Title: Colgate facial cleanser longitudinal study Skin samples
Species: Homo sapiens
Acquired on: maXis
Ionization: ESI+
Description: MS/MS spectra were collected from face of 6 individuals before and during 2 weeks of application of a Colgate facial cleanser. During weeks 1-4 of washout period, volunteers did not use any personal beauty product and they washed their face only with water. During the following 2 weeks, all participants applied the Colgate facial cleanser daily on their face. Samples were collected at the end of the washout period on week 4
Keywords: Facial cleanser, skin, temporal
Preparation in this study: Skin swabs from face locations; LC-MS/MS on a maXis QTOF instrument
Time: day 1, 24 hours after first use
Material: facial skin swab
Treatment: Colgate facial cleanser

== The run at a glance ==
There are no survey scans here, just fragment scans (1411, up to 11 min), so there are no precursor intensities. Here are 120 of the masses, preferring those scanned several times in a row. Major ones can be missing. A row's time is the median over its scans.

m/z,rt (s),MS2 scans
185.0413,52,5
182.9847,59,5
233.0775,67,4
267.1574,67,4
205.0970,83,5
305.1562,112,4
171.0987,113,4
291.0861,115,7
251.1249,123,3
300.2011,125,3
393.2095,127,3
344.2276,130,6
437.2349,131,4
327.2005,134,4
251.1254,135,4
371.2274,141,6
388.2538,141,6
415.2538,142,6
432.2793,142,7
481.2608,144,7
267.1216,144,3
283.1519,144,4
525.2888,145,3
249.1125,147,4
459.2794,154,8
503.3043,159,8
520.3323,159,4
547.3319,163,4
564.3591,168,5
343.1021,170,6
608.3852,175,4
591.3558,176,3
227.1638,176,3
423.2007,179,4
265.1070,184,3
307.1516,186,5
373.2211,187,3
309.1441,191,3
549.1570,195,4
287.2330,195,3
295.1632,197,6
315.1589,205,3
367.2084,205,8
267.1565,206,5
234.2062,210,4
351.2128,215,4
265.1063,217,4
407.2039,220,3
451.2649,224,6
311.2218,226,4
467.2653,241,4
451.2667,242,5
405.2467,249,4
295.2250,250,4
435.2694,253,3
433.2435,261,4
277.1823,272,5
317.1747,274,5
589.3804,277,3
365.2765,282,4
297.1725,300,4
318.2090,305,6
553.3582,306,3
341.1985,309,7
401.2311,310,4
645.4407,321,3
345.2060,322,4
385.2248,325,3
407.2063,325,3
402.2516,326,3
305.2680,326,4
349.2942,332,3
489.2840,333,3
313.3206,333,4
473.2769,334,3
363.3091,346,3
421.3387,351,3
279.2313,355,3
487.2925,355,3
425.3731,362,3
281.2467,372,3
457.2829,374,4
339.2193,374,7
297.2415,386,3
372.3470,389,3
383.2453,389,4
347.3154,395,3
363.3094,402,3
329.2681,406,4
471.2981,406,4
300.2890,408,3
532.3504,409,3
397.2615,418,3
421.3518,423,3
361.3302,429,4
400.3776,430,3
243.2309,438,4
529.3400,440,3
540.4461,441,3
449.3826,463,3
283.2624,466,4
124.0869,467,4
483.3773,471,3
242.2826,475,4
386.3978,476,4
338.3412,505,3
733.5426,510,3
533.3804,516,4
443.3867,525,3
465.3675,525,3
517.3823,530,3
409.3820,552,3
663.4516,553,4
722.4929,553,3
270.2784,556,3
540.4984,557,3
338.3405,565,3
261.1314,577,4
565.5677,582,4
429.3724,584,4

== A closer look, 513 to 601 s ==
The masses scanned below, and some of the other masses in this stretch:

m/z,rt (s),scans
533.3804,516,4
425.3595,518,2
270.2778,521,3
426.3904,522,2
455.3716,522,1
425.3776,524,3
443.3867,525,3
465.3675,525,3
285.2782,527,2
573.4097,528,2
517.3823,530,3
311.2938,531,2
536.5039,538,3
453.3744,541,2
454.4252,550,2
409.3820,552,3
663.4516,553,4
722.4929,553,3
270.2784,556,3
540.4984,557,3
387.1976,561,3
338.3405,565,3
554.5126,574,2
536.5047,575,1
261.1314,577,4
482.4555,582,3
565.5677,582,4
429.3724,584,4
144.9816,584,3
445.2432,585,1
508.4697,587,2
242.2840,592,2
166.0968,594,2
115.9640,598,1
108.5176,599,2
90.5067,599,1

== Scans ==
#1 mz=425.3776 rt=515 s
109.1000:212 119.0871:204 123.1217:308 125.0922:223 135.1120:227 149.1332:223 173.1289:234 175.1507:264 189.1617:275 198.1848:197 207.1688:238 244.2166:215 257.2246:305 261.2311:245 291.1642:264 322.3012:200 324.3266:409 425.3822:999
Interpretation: By mass alone: 149.1332 C11H17+, 135.1120 C5H15N2O2+.

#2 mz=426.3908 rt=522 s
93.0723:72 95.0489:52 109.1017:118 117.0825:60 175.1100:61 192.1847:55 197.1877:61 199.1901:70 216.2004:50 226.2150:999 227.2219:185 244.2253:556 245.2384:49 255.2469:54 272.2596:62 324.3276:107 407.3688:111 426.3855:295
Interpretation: Ion formula probably C26H52NO3+. A better scan would help confirm this.

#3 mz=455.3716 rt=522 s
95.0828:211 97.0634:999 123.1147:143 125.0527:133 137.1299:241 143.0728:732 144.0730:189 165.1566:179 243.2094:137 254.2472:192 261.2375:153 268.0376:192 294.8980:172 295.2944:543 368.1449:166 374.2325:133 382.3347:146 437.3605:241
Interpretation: Losses from the precursor: H2O to 437.3605. Ion formula probably C27H51O5+. Much of the strong signal is not assigned to this ion.

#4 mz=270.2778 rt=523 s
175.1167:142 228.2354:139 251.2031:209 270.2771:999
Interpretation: Ion formula probably C17H36NO+.

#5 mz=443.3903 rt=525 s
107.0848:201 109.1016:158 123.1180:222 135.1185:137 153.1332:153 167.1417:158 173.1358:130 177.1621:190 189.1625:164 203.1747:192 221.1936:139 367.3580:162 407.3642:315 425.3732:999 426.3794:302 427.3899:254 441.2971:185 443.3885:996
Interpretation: Ion formula probably C30H51O2+.

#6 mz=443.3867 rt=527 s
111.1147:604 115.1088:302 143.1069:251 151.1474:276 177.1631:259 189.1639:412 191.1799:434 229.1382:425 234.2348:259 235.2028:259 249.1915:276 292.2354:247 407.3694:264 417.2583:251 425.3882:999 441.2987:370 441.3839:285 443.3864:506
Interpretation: Ion formula probably C30H51O2+. Much of the strong signal is not assigned to this ion.

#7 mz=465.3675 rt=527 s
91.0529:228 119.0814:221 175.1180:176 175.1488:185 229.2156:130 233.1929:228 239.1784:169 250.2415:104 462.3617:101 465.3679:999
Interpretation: Composition C30H50NaO2+; not identified further. Another ion of the same compound would help confirm this.

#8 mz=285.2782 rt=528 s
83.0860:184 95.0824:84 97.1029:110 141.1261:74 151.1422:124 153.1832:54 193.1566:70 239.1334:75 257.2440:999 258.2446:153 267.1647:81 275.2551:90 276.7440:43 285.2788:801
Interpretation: Composition C18H37O2+; not identified further. A better scan would help confirm this. Much of the strong signal is not assigned to this ion.

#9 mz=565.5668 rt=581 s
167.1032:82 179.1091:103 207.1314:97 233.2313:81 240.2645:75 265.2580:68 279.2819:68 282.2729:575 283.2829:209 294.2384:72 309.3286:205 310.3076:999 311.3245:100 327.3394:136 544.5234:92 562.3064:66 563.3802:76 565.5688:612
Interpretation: Ion formula probably C36H73N2O2+.

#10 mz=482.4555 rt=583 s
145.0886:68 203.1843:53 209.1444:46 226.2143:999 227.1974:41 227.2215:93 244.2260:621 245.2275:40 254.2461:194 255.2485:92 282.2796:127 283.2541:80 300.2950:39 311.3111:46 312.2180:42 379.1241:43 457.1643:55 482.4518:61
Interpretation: Ion C30H60NO3+, likely [M+H]+ of C30H59NO3; structure open. Likely class: Fatty Acyls. A better scan would help confirm this.

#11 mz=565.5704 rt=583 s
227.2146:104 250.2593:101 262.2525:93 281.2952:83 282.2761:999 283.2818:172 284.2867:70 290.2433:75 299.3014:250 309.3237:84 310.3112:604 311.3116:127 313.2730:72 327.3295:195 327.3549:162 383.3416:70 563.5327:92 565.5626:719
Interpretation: Composition C36H73N2O2+; not identified further. A better scan would help confirm this. Much of the strong signal is not assigned to this ion.

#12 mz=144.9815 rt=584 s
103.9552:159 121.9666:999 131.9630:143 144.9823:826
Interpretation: Likely inorganic or metal-containing ion.

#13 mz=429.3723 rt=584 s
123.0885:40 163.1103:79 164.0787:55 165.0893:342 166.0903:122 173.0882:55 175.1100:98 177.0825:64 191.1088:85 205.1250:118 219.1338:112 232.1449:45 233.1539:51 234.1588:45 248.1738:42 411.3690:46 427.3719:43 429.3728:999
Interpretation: Composition C29H49O2+; not identified further.

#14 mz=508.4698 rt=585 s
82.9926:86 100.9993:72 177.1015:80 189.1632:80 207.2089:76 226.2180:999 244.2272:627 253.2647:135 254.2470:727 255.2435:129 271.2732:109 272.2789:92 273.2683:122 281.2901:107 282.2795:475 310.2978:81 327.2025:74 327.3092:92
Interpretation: Probably Cer 32:2;O2, C32H61NO3, as [M+H]+.

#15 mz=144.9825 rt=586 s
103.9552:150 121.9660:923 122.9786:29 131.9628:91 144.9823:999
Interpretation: Ion formula probably C5H2N2NaS+. A better scan would help confirm this. Much of the strong signal is not assigned to this ion.

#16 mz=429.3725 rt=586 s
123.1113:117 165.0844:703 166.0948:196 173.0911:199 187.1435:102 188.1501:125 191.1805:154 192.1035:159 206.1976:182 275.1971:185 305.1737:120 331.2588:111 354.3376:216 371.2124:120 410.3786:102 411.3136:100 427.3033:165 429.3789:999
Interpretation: Ion formula probably C29H49O2+. A better scan would help confirm this.

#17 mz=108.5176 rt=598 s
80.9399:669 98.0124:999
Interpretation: Likely inorganic or metal-containing ion. A better scan would help confirm this.

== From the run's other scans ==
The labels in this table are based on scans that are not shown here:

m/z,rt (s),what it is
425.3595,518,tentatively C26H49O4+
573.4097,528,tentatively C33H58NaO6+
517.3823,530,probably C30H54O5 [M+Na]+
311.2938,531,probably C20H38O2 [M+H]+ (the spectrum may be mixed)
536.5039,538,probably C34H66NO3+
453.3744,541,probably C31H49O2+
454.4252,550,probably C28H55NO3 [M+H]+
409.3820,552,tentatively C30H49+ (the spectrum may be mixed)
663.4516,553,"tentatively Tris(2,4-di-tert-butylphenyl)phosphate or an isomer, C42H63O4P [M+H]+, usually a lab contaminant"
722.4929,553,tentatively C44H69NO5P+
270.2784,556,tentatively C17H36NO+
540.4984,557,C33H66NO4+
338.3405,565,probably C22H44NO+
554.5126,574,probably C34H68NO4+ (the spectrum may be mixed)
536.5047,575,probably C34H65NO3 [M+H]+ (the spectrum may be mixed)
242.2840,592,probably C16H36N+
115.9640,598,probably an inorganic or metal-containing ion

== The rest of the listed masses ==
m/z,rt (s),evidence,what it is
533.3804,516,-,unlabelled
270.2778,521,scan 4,tentatively C17H36NO+
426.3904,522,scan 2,tentatively C26H52NO3+
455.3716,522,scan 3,tentatively C27H51O5+ (the spectrum may be mixed)
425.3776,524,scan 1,unlabelled
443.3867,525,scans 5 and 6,tentatively C30H51O2+
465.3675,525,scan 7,probably C30H50NaO2+
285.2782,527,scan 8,probably C18H37O2+ (the spectrum may be mixed)
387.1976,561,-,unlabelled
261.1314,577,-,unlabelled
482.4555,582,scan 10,probably C30H59NO3 [M+H]+
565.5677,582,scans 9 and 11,tentatively C36H73N2O2+
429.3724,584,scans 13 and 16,probably C29H49O2+
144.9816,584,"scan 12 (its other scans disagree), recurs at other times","probably an inorganic or metal-containing ion (perhaps background, or a peak's tail)"
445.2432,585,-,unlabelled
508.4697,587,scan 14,"likely Cer 32:2;O2, C32H61NO3 [M+H]+"
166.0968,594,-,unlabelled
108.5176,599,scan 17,probably an inorganic or metal-containing ion
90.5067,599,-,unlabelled